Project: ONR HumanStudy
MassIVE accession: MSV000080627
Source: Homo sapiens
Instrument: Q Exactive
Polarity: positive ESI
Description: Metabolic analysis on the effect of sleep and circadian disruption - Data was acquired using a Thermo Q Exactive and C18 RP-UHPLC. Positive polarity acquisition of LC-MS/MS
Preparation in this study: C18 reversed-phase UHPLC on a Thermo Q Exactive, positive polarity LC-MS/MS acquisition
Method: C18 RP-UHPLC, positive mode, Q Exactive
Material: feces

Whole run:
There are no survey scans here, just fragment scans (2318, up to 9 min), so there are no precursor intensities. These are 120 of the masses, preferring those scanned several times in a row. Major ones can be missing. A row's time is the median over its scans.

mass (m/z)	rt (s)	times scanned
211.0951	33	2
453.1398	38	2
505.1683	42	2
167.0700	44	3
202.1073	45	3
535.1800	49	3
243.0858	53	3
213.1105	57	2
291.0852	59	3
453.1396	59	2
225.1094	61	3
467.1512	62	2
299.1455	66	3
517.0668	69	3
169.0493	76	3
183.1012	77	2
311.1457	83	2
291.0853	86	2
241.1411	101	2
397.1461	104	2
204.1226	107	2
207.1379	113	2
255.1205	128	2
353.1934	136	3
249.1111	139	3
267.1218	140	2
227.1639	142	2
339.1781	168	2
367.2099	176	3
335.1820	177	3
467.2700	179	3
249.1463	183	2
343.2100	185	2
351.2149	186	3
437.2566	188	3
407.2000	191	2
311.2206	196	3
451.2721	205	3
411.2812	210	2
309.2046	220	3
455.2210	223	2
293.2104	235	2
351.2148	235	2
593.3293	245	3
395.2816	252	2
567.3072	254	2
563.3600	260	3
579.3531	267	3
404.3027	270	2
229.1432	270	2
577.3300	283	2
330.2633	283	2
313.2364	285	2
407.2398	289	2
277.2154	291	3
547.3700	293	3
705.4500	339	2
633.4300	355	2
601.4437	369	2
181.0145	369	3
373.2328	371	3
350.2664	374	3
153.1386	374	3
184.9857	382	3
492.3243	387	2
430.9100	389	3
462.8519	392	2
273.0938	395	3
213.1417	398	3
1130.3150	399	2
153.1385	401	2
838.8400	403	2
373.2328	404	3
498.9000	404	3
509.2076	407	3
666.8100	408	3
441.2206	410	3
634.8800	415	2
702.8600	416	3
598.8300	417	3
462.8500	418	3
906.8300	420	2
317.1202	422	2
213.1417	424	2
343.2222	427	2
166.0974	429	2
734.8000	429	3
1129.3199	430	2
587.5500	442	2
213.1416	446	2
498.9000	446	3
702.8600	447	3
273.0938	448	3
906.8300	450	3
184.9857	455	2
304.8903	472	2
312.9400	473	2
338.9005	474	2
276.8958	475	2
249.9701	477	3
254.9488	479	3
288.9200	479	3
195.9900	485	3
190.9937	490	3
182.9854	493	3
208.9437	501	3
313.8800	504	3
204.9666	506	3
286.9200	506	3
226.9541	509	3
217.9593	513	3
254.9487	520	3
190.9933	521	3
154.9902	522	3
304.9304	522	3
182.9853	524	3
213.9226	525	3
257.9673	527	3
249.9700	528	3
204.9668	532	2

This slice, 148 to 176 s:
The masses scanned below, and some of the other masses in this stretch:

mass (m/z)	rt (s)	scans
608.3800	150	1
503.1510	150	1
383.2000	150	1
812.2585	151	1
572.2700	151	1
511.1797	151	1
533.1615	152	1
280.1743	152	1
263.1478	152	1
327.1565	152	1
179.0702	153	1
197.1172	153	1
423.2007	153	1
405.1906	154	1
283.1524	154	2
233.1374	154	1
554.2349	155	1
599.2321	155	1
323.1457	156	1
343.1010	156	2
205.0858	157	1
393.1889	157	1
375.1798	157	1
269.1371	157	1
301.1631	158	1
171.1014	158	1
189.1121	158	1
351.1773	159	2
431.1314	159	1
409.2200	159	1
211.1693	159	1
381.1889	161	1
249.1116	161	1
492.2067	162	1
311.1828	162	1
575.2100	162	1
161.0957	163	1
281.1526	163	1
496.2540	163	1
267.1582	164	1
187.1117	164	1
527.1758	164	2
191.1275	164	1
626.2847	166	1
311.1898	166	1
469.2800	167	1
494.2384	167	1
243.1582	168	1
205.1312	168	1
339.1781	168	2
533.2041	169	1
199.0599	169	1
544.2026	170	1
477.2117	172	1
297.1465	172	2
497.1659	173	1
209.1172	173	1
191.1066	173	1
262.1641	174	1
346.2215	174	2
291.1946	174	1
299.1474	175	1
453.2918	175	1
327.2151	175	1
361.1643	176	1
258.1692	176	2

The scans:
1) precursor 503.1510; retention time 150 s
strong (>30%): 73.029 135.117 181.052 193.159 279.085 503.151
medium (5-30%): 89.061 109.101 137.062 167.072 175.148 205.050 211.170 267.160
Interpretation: Ion formula probably C23H28NaO11+. Another ion of the same compound would help confirm this.
Fragment ions: 503.151: C23H28NaO11+ precursor; 267.160: C15H23O4+; 211.170: C13H23O2+; 205.050: C11H9O4+; 193.159: C13H21O+; 175.148: C13H19+; 135.117: C10H15+; 109.101: C8H13+; 89.061: C4H9O2+; 73.029: C3H5O2+

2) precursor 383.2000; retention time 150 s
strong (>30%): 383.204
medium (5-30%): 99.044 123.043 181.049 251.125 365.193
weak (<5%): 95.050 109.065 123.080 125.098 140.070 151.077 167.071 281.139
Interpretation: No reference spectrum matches. Formula: undetermined. Low-mass fragments fit 95.050 C6H7O+.

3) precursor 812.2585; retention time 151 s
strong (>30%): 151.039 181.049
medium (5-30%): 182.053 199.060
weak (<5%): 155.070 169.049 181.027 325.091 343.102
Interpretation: Ion C36H46NO20+, likely [M+NH4]+ of C36H42O20; structure open.
Structure candidates for C36H42O20 [M+NH4]+, most likely first: COc1cc(OC2OC(COC(=O)c3ccc(OC4OC(COC(=O)c5cc(OC)c(O)c(OC)c5)C(O)C(O)C4O)c(OC)c3)C(O)C(O)C2O)ccc1O 16%; COc1cc(O)ccc1OC1OC(COC(=O)c2ccc(OC3OC(COC(=O)c4cc(OC)c(O)c(OC)c4)C(O)C(O)C3O)c(OC)c2)C(O)C(O)C1O 6%; COc1cc(C(=O)OCC2OC(Oc3ccc(OC4OC(COC(=O)c5cc(OC)c(O)c(OC)c5)C(O)C(O)C4O)cc3OC)C(O)C(O)C2O)ccc1O 5%; something else 73%
Fragment ions: 325.091: C15H17O8+; 199.060: C9H11O5+; 181.049: C9H9O4+; 151.039: C8H7O3+

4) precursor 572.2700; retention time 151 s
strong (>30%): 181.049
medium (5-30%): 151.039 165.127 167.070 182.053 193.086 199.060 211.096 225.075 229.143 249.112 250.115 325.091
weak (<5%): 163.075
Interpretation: Ion C27H42NO12+, likely [M+NH4]+ of C27H38O12; structure open. A better scan would help confirm this.
Structure candidates for C27H38O12 [M+NH4]+, most likely first: Ssioriside, COc1cc(CC(CO)C(COC2OCC(O)C(O)C2O)Cc2cc(OC)c(O)c(OC)c2)cc(OC)c1O 10%; something else 90%
Fragment ions: 325.091: C15H17O8+; 249.112: C14H17O4+; 229.143: C12H21O4+; 225.075: C11H13O5+; 211.096: C11H15O4+; 199.060: C9H11O5+; 193.086: C11H13O3+; 181.049: C9H9O4+; 167.070: C9H11O3+; 165.127: C11H17O+; 163.075: C10H11O2+; 151.039: C8H7O3+

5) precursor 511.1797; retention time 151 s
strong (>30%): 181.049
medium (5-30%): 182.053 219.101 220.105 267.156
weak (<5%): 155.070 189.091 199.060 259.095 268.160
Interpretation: The ion is C24H31O12+.
Fragment ions: 219.101: C13H15O3+; 189.091: C12H13O2+; 181.049: C9H9O4+

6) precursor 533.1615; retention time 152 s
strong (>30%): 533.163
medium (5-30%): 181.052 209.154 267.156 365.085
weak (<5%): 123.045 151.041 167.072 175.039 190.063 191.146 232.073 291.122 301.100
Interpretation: Ion C24H30NaO12+, likely [M+Na]+ of C24H30O12; structure open.
Fragment ions: 533.163: C24H30NaO12+ precursor; 267.156: C13H24NaO4+; 232.073: C13H12O4+•; 209.154: C13H21O2+; 190.063: C11H10O3+•; 175.039: C10H7O3+; 123.045: C7H7O2+

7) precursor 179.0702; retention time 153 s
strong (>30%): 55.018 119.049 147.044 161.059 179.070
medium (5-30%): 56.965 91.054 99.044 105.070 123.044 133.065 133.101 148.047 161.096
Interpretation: Tentative: Coniferyl aldehyde (C10H10O3, [M+H]+), c1c(C=CC=O)ccc(O)c1OC, or a close isomer.
Fragment ions: 179.070: C10H11O3+ precursor; 161.059: C10H9O2+; 147.044: C9H7O2+; 133.065: C9H9O+; 123.044: C7H7O2+; 119.049: C8H7O+; 105.070: C8H9+; 91.054: C7H7+; 55.018: C3H3O+

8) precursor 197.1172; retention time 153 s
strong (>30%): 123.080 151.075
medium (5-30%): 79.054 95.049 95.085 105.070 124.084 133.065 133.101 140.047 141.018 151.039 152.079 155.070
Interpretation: The ion is C11H17O3+.
Fragment ions: 155.070: C8H11O3+; 151.075: C9H11O2+; 140.047: C7H8O3+•; 133.101: C10H13+; 133.065: C9H9O+; 105.070: C8H9+; 95.085: C7H11+; 95.049: C6H7O+; 79.054: C6H7+

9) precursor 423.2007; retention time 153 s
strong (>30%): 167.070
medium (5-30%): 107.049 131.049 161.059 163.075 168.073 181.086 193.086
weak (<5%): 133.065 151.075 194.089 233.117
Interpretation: Tentatively 5,5'-Dimethoxysecoisolariciresinol, COc1cc(CC(CO)C(CO)Cc2cc(OC)c(O)c(OC)c2)cc(OC)c1O (C22H30O8, [M+H]+).
Structure candidates for C22H30O8 [M+H]+, most likely first: 5,5'-Dimethoxysecoisolariciresinol, COc1cc(CC(CO)C(CO)Cc2cc(OC)c(O)c(OC)c2)cc(OC)c1O 56%; COc1cc(CC(O)C(O)CC(O)CCc2cc(OC)c(O)c(OC)c2)ccc1O 4%; something else 40%
Fragment ions: 193.086: C11H13O3+; 181.086: C10H13O3+; 167.070: C9H11O3+; 163.075: C10H11O2+; 161.059: C10H9O2+; 151.075: C9H11O2+; 131.049: C9H7O+; 107.049: C7H7O+

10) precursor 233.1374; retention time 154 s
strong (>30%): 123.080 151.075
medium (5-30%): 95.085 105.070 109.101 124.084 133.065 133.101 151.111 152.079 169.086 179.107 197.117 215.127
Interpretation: Ion C11H21O5+, likely [M+H]+ of C11H20O5; structure open.
Fragment ions: 215.127: C11H19O4+; 197.117: C11H17O3+; 179.107: C11H15O2+; 169.086: C9H13O3+; 151.111: C10H15O+; 151.075: C9H11O2+; 133.101: C10H13+; 133.065: C9H9O+; 109.101: C8H13+; 105.070: C8H9+; 95.085: C7H11+

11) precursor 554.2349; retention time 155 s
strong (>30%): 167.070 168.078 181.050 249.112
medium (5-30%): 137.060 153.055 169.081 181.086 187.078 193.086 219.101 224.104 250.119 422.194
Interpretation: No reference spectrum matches. Formula: undetermined. Precursor loses C5H8O4 to 422.194.

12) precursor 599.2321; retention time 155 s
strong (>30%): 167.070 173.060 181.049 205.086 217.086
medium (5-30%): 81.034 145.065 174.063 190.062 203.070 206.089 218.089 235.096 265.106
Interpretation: Ion C28H39O14+, likely [M+H]+ of C28H38O14; structure open.
Fragment ions: 265.106: C14H17O5+; 235.096: C13H15O4+; 217.086: C13H13O3+; 205.086: C12H13O3+; 203.070: C12H11O3+; 190.062: C11H10O3+•; 181.049: C9H9O4+; 173.060: C11H9O2+; 167.070: C9H11O3+; 145.065: C10H9O+; 81.034: C5H5O+

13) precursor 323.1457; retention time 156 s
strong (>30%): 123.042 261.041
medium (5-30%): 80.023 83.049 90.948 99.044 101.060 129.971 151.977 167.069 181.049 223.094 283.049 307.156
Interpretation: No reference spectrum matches. Formula: undetermined. Low-mass fragments fit 80.023 C3H2N3+.

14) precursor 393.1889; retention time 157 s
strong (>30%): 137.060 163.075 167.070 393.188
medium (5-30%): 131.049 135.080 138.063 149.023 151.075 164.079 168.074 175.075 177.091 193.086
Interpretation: Ion C21H29O7+, likely [M+H]+ of C21H28O7; structure open.
Structure candidates for C21H28O7 [M+H]+, most likely first: COc1cc(CC(CO)C(CO)Cc2cc(OC)c(O)c(OC)c2)ccc1O 44%; something else 56%
Fragment ions: 393.188: C21H29O7+ precursor; 193.086: C11H13O3+; 177.091: C11H13O2+; 175.075: C11H11O2+; 167.070: C9H11O3+; 163.075: C10H11O2+; 151.075: C9H11O2+; 149.023: C8H5O3+; 137.060: C8H9O2+; 135.080: C9H11O+; 131.049: C9H7O+

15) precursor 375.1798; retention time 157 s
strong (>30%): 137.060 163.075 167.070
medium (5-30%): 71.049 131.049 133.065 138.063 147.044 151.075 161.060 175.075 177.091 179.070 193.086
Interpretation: Comes out with scan 14, and together they fit one molecule, C21H28O7, as [M+H]+ there and [M+H-H2O]+ here. So this ion is probably C21H27O6+.
Structure candidates, most likely first: COc1cc(CC(CO)C(CO)Cc2cc(OC)c(O)c(OC)c2)ccc1O as [M+H-H2O]+ 18%; COc1cc(CC2COCC2Cc2cc(OC)c(O)c(OC)c2)ccc1O as [M+H]+ (in silico) 4%; something else 78%
Fragment ions: 193.086: C11H13O3+; 179.070: C10H11O3+; 177.091: C11H13O2+; 175.075: C11H11O2+; 167.070: C9H11O3+; 163.075: C10H11O2+; 161.060: C10H9O2+; 151.075: C9H11O2+; 147.044: C9H7O2+; 137.060: C8H9O2+; 133.065: C9H9O+; 131.049: C9H7O+; 71.049: C4H7O+

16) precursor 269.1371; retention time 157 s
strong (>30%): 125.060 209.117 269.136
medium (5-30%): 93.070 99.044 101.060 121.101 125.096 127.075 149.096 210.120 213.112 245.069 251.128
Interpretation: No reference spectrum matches. Formula candidates: C14H21O5+, score 0.85. Under C14H21O5+: fragments: 251.128 C14H19O4+, 213.112 C11H17O4+, 209.117 C12H17O3+, 149.096 C10H13O+, 127.075 C7H11O2+, 125.060 C7H9O2+, 101.060 C5H9O2+, 99.044 C5H7O2+, 93.070 C7H9+. Precursor loses H2O to 251.128, C2H4O2 to 209.117.

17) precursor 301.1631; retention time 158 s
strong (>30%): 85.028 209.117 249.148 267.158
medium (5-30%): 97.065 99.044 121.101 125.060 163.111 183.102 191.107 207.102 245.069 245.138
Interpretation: The ion is C15H25O6+.
Fragment ions: 245.138: C12H21O5+; 209.117: C12H17O3+; 207.102: C12H15O3+; 191.107: C12H15O2+; 183.102: C10H15O3+; 163.111: C11H15O+; 125.060: C7H9O2+; 99.044: C5H7O2+; 97.065: C6H9O+; 85.028: C4H5O2+

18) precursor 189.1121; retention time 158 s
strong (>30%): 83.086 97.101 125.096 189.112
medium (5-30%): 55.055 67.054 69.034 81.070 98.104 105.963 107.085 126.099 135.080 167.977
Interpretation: Azelaic acid, C9H16O4, [M+H]+, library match (level 2). SMILES O=C(O)CCCCCCCC(=O)O.
Fragment ions: 189.112: C9H17O4+ precursor; 135.080: C9H11O+; 107.085: C8H11+; 97.101: C7H13+; 83.086: C6H11+; 81.070: C6H9+; 69.034: C4H5O+; 67.054: C5H7+; 55.055: C4H7+

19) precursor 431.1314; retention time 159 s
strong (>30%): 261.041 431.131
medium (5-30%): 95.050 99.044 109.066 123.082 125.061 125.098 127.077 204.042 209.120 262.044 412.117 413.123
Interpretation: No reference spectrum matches. Formula: undetermined. Precursor loses H2O to 413.123. Low-mass fragments fit 95.050 C6H7O+.

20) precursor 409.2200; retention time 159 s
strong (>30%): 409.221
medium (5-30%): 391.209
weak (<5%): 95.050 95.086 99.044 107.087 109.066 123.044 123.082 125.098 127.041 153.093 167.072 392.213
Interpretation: Ion C20H34NaO7+, likely [M+Na]+ of C20H34O7; structure open. A better scan would help confirm this.
Fragment ions: 409.221: C20H34NaO7+ precursor; 391.209: C20H32NaO6+; 123.044: C7H7O2+; 107.087: C8H11+; 99.044: C5H7O2+; 95.086: C7H11+; 95.050: C6H7O+

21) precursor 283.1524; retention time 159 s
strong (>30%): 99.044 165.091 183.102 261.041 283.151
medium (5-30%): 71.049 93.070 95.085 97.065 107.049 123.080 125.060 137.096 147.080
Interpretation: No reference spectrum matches. Formula: undetermined. Precursor loses C6H10O4 to 137.096. Low-mass fragments fit 95.085 C7H11+, 93.070 C7H9+.

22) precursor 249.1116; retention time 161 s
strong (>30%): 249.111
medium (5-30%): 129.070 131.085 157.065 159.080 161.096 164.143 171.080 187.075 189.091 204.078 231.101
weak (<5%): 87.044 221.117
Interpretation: The ion is C14H17O4+.
Fragment ions: 249.111: C14H17O4+ precursor; 231.101: C14H15O3+; 221.117: C13H17O3+; 204.078: C12H12O3+•; 189.091: C12H13O2+; 187.075: C12H11O2+; 171.080: C12H11O+; 161.096: C11H13O+; 159.080: C11H11O+; 157.065: C11H9O+; 131.085: C10H11+; 129.070: C10H9+; 87.044: C4H7O2+

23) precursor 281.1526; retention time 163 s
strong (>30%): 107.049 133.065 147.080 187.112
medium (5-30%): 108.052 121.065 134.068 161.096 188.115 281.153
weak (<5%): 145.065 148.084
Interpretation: The ion is C19H21O2+.
Fragment ions: 281.153: C19H21O2+ precursor; 187.112: C13H15O+; 161.096: C11H13O+; 147.080: C10H11O+; 145.065: C10H9O+; 133.065: C9H9O+; 121.065: C8H9O+; 107.049: C7H7O+

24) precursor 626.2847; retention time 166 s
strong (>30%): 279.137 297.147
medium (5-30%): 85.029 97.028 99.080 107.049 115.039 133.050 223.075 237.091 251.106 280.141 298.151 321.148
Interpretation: Ion C30H44NO13+, likely [M+NH4]+ of C30H40O13; structure open.
Fragment ions: 321.148: C21H21O3+; 297.147: C19H21O3+; 279.137: C19H19O2+; 251.106: C17H15O2+; 237.091: C16H13O2+; 223.075: C15H11O2+; 133.050: C5H9O4+; 115.039: C5H7O3+; 107.049: C7H7O+; 99.080: C6H11O+; 97.028: C5H5O2+; 85.029: C4H5O2+

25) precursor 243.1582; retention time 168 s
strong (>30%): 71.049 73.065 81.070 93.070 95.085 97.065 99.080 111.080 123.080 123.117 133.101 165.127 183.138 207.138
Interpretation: Ion C13H23O4+, likely [M+H]+ of C13H22O4; structure open.
Fragment ions: 207.138: C13H19O2+; 183.138: C11H19O2+; 165.127: C11H17O+; 133.101: C10H13+; 123.117: C9H15+; 111.080: C7H11O+; 99.080: C6H11O+; 97.065: C6H9O+; 95.085: C7H11+; 93.070: C7H9+; 81.070: C6H9+; 73.065: C4H9O+; 71.049: C4H7O+

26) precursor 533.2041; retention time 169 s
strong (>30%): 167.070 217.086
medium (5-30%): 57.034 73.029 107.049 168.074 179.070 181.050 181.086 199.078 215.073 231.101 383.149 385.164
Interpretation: The ion is C27H33O11+.
Fragment ions: 385.164: C22H25O6+; 383.149: C22H23O6+; 231.101: C14H15O3+; 217.086: C13H13O3+; 181.086: C10H13O3+; 181.050: C9H9O4+; 179.070: C10H11O3+; 167.070: C9H11O3+; 107.049: C7H7O+; 73.029: C3H5O2+; 57.034: C3H5O+

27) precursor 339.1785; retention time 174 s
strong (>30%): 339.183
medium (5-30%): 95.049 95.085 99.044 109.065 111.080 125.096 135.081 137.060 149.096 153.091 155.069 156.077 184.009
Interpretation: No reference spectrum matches. Formula: undetermined. Low-mass fragments fit 95.085 C7H11+.

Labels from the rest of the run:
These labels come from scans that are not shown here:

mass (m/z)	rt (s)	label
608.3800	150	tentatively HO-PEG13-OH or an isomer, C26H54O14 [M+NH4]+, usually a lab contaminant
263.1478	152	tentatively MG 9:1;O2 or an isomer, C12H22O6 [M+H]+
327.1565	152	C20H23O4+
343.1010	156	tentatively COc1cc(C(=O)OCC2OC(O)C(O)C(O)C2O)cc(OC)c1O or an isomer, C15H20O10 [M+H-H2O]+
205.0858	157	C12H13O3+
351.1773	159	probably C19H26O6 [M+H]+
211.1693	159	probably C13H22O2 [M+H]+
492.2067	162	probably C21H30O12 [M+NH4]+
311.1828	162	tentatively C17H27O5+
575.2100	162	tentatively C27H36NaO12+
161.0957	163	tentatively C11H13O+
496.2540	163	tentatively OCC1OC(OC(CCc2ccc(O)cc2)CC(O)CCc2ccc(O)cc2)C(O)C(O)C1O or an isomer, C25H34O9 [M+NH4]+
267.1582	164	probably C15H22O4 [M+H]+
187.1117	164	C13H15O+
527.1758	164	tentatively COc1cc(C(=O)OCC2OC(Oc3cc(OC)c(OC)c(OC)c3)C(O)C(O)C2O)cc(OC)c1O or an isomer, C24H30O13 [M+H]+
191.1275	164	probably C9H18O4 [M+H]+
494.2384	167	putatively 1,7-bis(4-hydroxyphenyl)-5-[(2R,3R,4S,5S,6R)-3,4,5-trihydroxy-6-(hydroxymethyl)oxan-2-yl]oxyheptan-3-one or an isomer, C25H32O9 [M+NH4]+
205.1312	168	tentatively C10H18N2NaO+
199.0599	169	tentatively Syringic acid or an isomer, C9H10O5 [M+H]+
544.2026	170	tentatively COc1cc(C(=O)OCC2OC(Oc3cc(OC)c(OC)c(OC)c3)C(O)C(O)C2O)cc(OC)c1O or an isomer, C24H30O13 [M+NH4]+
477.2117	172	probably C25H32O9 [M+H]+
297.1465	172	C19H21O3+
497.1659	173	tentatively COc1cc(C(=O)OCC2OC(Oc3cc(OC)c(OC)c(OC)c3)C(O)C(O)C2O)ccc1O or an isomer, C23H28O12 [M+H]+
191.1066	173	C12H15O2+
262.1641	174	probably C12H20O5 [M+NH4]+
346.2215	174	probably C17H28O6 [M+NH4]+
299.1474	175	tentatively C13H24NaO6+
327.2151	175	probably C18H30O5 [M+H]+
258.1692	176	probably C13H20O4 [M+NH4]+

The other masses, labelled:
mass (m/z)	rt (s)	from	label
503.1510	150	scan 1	tentatively C23H28NaO11+
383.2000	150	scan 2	unassigned
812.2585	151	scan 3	probably C36H42O20 [M+NH4]+
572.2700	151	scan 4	probably C27H38O12 [M+NH4]+
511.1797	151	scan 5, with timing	probably [M+H]+ of the molecule that gives 533.1615 (C24H30O12)
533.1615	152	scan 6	probably C24H30O12 [M+Na]+
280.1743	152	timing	probably [M+NH4]+ of the molecule that gives 263.1478 (tentatively MG 9:1;O2 or an isomer)
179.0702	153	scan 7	tentatively Coniferyl aldehyde or an isomer, C10H10O3 [M+H]+
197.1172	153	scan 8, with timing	probably [M+H-2H2O]+ of the molecule that gives 233.1374 (C11H20O5)
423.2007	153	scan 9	tentatively 5,5'-Dimethoxysecoisolariciresinol, C22H30O8 [M+H]+
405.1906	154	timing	probably [M+H-H2O]+ of the molecule that gives 423.2007 (tentatively 5,5'-Dimethoxysecoisolariciresinol)
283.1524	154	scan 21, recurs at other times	unassigned (perhaps background, or a peak's tail)
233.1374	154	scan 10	probably C11H20O5 [M+H]+
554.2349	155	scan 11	unassigned
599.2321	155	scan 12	probably C28H38O14 [M+H]+
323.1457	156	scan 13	unassigned
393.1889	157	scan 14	probably C21H28O7 [M+H]+
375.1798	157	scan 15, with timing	probably [M+H-H2O]+ of the molecule that gives 393.1889 (C21H28O7)
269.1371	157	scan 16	unassigned
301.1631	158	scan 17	C15H25O6+
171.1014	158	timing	probably [M+H-H2O]+ of the molecule that gives 189.1121 (putatively Azelaic acid)
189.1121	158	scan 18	putatively Azelaic acid, C9H16O4 [M+H]+
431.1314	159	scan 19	unassigned
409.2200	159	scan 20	probably C20H34O7 [M+Na]+
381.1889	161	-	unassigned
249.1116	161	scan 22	C14H17O4+
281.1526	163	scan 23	C19H21O2+
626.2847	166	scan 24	probably C30H40O13 [M+NH4]+
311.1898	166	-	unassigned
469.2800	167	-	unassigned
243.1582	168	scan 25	probably C13H22O4 [M+H]+
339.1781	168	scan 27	unassigned
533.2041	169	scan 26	C27H33O11+
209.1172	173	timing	probably [M+H-2H2O]+ of the molecule that gives 262.1641 (C12H20O5)
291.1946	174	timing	probably [M+H-2H2O]+ of the molecule that gives 327.2151 (C18H30O5)
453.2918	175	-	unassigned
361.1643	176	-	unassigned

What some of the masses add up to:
- At 152 s, 2 masses probably come from one molecule, C24H30O12: 533.1615 [M+Na]+ and 511.1797 [M+H]+.
- At 152 s, 2 masses probably come from one molecule, tentatively MG 9:1;O2 or an isomer (C12H22O6): 263.1478 [M+H]+ and 280.1743 [M+NH4]+.
- At 153 s, 2 masses probably come from one molecule, tentatively 5,5'-Dimethoxysecoisolariciresinol (C22H30O8): 423.2007 [M+H]+ and 405.1906 [M+H-H2O]+.
- At 154 s, 2 masses probably come from one molecule, C11H20O5: 233.1374 [M+H]+ and 197.1172 [M+H-2H2O]+.
- At 157 s, 2 masses probably come from one molecule, C21H28O7: 393.1889 [M+H]+ and 375.1798 [M+H-H2O]+.
- At 158 s, 2 masses probably come from one molecule, putatively Azelaic acid (C9H16O4): 189.1121 [M+H]+ and 171.1014 [M+H-H2O]+.
- At 174 s, 2 masses probably come from one molecule, C12H20O5: 262.1641 [M+NH4]+ and 209.1172 [M+H-2H2O]+.
- At 175 s, 2 masses probably come from one molecule, C18H30O5: 327.2151 [M+H]+ and 291.1946 [M+H-2H2O]+.